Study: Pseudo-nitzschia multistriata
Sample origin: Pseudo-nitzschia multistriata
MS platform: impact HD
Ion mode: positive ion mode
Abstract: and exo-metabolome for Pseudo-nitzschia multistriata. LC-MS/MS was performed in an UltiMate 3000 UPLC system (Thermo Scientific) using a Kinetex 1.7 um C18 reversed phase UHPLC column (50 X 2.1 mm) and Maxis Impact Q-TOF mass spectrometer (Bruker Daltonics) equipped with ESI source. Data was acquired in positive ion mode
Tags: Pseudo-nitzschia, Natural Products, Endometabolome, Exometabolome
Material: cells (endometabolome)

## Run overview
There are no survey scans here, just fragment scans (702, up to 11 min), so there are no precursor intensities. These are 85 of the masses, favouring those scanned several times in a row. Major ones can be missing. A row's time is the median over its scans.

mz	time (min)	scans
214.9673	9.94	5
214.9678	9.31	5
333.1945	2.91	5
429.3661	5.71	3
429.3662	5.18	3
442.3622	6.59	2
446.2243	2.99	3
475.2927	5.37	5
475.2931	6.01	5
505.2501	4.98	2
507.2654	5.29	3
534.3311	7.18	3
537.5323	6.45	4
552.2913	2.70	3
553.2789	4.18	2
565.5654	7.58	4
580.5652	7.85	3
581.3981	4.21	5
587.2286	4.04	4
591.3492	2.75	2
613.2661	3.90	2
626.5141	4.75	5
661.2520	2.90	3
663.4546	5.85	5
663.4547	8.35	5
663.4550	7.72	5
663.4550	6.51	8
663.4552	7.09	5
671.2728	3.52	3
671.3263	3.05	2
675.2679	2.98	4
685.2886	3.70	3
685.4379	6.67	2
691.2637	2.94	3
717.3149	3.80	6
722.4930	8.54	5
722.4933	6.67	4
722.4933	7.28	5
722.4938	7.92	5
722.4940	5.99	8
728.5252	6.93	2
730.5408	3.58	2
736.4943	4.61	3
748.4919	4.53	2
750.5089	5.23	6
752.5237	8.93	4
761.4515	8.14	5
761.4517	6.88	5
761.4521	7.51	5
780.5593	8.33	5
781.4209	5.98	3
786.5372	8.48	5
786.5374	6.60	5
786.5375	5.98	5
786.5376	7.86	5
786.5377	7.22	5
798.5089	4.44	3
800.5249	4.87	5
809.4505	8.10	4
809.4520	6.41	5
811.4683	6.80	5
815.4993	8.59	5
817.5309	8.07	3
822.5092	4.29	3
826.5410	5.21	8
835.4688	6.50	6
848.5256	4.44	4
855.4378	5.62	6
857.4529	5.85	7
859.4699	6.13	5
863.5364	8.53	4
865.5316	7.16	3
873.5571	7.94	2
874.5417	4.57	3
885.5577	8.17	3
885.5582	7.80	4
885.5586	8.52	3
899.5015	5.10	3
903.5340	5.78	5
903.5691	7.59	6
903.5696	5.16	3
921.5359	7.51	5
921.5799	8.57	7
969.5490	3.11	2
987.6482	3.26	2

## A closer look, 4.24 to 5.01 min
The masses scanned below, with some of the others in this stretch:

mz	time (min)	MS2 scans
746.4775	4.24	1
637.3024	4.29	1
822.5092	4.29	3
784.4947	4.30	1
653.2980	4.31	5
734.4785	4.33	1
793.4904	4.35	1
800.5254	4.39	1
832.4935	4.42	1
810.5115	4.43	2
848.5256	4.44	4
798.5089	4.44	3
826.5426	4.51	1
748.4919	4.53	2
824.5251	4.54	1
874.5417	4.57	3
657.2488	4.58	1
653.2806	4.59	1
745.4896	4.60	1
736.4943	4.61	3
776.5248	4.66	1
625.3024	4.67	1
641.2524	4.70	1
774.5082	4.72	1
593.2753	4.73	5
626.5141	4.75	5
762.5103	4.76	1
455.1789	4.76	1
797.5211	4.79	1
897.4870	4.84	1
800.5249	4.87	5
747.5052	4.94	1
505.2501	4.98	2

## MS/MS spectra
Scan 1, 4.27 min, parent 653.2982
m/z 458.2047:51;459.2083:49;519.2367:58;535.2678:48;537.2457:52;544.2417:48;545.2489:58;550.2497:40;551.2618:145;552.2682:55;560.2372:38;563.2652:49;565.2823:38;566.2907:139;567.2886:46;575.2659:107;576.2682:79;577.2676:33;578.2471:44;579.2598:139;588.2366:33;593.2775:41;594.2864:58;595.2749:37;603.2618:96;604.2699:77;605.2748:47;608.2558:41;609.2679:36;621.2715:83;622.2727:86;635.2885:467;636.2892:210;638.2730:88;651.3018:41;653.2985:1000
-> C37H41N4O7+; most likely C37H40N4O7 as [M+H]+. No structure assigned.
Peak assignments: 458.2047: C24H30N2O7+•; 459.2083: C31H27N2O2+; 519.2367: C31H35O7+; 537.2457: C29H35N3O7+•; 551.2618: C30H37N3O7+•; 560.2372: C31H34N3O7+ (loss of C6H7N); 563.2652: C34H35N4O4+ (loss of C3H6O3); 566.2907: C36H40NO5+ (loss of CHN3O2); 575.2659: C35H35N4O4+ (loss of C2H6O3); 579.2598: C34H35N4O5+ (loss of C3H6O2); 603.2618: C36H35N4O5+; 604.2699: C36H36N4O5+•; 605.2748: C36H37N4O5+ (loss of CH4O2); 621.2715: C36H37N4O6+ (loss of CH4O); 635.2885: C37H39N4O6+ (loss of H2O); 638.2730: C36H38N4O7+•; 653.2985: C37H41N4O7+ (precursor)

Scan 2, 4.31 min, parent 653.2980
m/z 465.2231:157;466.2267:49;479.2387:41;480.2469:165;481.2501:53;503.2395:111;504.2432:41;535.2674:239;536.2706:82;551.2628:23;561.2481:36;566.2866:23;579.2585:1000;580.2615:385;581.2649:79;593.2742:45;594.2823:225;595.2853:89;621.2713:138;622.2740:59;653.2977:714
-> C37H41N4O7+; most likely C37H40N4O7 as [M+H]+. No structure assigned.
Peak assignments: 579.2585: C34H35N4O5+ (loss of C3H6O2); 593.2742: C35H37N4O5+ (loss of C2H4O2); 594.2823: C35H38N4O5+•; 621.2713: C36H37N4O6+ (loss of CH4O); 653.2977: C37H41N4O7+ (precursor)
Chance of each structure for C37H40N4O7 [M+H]+: C=Cc1c2[nH]c(c1C)C=C1N=C(C(=C(O)C(=O)OC)C3=NC(=CC4=NC(=C2)C(C)=C4CC)C(C)=C3C(=O)OC)C(CCC(=O)OC)C1C, p=13%; not listed, p=87%

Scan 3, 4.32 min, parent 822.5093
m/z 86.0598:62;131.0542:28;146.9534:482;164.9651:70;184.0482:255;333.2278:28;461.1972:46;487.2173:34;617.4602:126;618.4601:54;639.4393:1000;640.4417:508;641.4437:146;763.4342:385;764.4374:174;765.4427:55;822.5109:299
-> Mass differences fit C3H9N to 763.4342. By mass alone: 86.0598 C4H8NO+.

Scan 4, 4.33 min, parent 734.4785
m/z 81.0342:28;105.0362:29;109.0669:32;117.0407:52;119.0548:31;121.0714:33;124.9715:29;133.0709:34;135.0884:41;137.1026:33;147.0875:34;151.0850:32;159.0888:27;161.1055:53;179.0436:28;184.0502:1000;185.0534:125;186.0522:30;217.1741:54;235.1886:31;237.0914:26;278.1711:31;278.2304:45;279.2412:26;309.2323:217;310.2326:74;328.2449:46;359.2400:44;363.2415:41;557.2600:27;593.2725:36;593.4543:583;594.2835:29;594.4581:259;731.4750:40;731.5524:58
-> phosphatidylethanolamine; PE 36:7; C41H68NO8P; [M+H]+.

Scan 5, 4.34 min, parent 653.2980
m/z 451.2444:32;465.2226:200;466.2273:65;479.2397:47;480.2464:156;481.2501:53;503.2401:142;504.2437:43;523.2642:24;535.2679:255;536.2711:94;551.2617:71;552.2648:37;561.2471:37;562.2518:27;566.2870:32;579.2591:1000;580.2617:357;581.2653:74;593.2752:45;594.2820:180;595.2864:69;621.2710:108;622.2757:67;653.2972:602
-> C37H41N4O7+; most likely C37H40N4O7 as [M+H]+. No structure assigned.
Peak assignments: 465.2226: C35H29O+; 503.2401: C29H33N3O5+•; 579.2591: C34H35N4O5+ (loss of C3H6O2); 593.2752: C35H37N4O5+ (loss of C2H4O2); 594.2820: C35H38N4O5+•; 621.2710: C36H37N4O6+ (loss of CH4O); 653.2972: C37H41N4O7+ (precursor)
Chance of each structure for C37H40N4O7 [M+H]+: C=Cc1c2[nH]c(c1C)C=C1N=C(C(=C(O)C(=O)OC)C3=NC(=CC4=NC(=C2)C(C)=C4CC)C(C)=C3C(=O)OC)C(CCC(=O)OC)C1C, p=13%; not listed, p=87%

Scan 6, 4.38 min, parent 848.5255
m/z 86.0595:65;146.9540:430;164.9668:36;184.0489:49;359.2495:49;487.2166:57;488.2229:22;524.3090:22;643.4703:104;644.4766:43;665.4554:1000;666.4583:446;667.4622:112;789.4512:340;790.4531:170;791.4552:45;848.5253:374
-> Mass differences fit C3H9N to 789.4512. By mass alone: 86.0595 C4H8NO+.

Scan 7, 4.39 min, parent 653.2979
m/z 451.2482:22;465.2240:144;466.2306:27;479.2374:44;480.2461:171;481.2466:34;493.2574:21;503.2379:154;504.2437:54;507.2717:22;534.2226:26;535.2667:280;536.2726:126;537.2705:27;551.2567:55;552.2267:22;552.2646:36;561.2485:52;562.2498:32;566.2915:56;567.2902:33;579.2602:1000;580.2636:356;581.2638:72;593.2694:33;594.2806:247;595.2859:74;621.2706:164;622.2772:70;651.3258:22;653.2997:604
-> C37H41N4O7+; most likely C37H40N4O7 as [M+H]+. No structure assigned.
Peak assignments: 535.2667: C30H37N3O6+•; 561.2485: C34H33N4O4+ (loss of C3H8O3); 566.2915: C36H40NO5+ (loss of CHN3O2); 579.2602: C34H35N4O5+ (loss of C3H6O2); 621.2706: C36H37N4O6+ (loss of CH4O); 653.2997: C37H41N4O7+ (precursor)
Chance of each structure for C37H40N4O7 [M+H]+: C=Cc1c2[nH]c(c1C)C=C1N=C(C(=C(O)C(=O)OC)C3=NC(=CC4=NC(=C2)C(C)=C4CC)C(C)=C3C(=O)OC)C(CCC(=O)OC)C1C, p=13%; not listed, p=87%

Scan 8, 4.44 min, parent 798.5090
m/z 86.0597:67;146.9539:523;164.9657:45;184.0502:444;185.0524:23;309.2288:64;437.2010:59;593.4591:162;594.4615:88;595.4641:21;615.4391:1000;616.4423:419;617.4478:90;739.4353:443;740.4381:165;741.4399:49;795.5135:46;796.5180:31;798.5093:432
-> Mass differences fit C3H9N to 739.4353. By mass alone: 86.0597 C4H8NO+.

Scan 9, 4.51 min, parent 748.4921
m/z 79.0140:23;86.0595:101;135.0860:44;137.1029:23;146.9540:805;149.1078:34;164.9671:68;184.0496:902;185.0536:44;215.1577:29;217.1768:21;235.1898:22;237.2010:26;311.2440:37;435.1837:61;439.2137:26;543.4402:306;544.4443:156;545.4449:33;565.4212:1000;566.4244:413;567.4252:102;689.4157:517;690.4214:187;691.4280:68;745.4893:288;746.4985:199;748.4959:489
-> Mass differences fit C3H9N to 689.4157. By mass alone: 86.0595 C4H8NO+.

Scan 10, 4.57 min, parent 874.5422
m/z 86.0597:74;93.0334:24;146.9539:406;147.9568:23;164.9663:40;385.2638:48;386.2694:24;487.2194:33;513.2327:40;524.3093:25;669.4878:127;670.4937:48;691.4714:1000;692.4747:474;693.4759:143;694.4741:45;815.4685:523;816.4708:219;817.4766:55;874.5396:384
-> Mass differences fit C3H9N to 815.4685. By mass alone: 86.0597 C4H8NO+.

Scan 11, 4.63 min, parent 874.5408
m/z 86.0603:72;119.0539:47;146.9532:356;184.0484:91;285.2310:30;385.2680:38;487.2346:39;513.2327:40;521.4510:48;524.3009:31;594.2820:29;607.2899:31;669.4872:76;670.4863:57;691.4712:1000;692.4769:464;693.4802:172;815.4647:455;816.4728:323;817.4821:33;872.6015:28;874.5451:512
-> Mass differences fit C3H9N to 815.4647. By mass alone: 86.0603 C4H8NO+.

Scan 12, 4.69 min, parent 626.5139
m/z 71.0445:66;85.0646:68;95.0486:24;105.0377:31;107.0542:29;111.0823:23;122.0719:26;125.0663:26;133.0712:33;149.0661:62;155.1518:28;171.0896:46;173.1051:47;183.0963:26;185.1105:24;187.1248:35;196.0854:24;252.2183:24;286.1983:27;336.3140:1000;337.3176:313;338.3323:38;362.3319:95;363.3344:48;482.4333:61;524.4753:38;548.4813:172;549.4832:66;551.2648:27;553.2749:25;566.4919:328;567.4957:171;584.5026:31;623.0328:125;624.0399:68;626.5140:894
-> Mass differences fit C2H4O2 to 566.4919. By mass alone: 85.0646 C5H9O+.

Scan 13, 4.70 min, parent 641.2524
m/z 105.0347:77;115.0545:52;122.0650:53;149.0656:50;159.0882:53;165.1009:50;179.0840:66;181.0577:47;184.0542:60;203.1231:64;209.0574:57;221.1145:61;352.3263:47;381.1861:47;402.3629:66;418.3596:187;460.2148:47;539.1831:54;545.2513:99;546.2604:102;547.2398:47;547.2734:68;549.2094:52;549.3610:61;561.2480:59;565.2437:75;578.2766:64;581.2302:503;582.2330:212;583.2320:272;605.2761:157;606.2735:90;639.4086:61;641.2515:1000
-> Mass differences fit HCl to 605.2761, C2H4O2 to 581.2302. By mass alone: 115.0545 C9H7+.

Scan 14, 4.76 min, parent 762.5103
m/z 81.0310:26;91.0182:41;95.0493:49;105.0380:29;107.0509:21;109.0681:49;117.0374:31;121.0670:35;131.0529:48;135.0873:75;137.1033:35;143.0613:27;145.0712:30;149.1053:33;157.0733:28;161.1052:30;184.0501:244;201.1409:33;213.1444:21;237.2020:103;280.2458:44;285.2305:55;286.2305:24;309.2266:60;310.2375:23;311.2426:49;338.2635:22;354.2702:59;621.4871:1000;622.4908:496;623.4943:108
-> [M+H]+ of PE 38:7, C43H72NO8P (rule-based lipid annotation).
Peak assignments: 95.0493: C6H7O+; 621.4871: C41H65O4+

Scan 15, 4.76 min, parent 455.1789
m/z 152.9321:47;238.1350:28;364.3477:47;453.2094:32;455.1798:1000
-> Ion formula probably C19H37O6P2S+.

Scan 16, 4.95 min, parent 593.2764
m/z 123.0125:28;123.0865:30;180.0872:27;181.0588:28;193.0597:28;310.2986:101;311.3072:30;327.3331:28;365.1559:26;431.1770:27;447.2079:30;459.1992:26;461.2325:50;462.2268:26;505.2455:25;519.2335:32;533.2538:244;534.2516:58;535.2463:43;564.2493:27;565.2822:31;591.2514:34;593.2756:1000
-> Ion formula probably C35H37N4O5+. This scan alone may not settle the call.
Peak assignments: 180.0872: C6H14NO5+; 447.2079: C30H27N2O2+; 462.2268: C28H32NO5+; 505.2455: C28H33N4O5+ (loss of C7H4); 533.2538: C33H33N4O3+ (loss of C2H4O2); 534.2516: C34H34N2O4+•; 564.2493: C34H34N3O5+ (loss of CH3N); 565.2822: C34H37N4O4+ (loss of CO); 593.2756: C35H37N4O5+ (precursor)

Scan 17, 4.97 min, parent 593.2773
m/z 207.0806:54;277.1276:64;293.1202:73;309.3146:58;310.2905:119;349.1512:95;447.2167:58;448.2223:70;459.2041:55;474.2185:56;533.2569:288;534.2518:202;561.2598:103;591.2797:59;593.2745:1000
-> Ion formula probably C35H37N4O5+.

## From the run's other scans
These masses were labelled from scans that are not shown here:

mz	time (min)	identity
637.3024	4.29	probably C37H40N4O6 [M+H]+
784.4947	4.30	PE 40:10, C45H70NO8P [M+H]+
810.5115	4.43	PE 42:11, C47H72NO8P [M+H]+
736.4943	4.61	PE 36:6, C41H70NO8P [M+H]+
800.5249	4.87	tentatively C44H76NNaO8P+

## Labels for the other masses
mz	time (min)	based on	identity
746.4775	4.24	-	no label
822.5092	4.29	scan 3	no label
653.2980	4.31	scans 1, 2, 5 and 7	probably C37H40N4O7 [M+H]+
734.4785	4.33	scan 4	PE 36:7, C41H68NO8P [M+H]+
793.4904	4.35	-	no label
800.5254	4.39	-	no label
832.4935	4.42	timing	probably [M+Na]+ of the molecule that gives 810.5115 (PE 42:11)
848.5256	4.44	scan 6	no label
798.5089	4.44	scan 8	no label
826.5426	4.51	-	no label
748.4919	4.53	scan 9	no label
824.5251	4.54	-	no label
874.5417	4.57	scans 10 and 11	no label
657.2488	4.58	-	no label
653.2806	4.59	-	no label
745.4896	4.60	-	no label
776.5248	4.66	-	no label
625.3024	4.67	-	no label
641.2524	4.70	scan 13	no label
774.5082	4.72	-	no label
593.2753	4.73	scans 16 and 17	tentatively C35H37N4O5+
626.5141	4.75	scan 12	no label
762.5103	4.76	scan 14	PE 38:7, C43H72NO8P [M+H]+
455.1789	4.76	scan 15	tentatively C19H37O6P2S+
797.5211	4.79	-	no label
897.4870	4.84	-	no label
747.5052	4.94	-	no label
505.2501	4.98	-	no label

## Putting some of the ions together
- At 4.43 min, 2 masses probably come from one molecule, PE 42:11 (C47H72NO8P): 810.5115 [M+H]+ and 832.4935 [M+Na]+.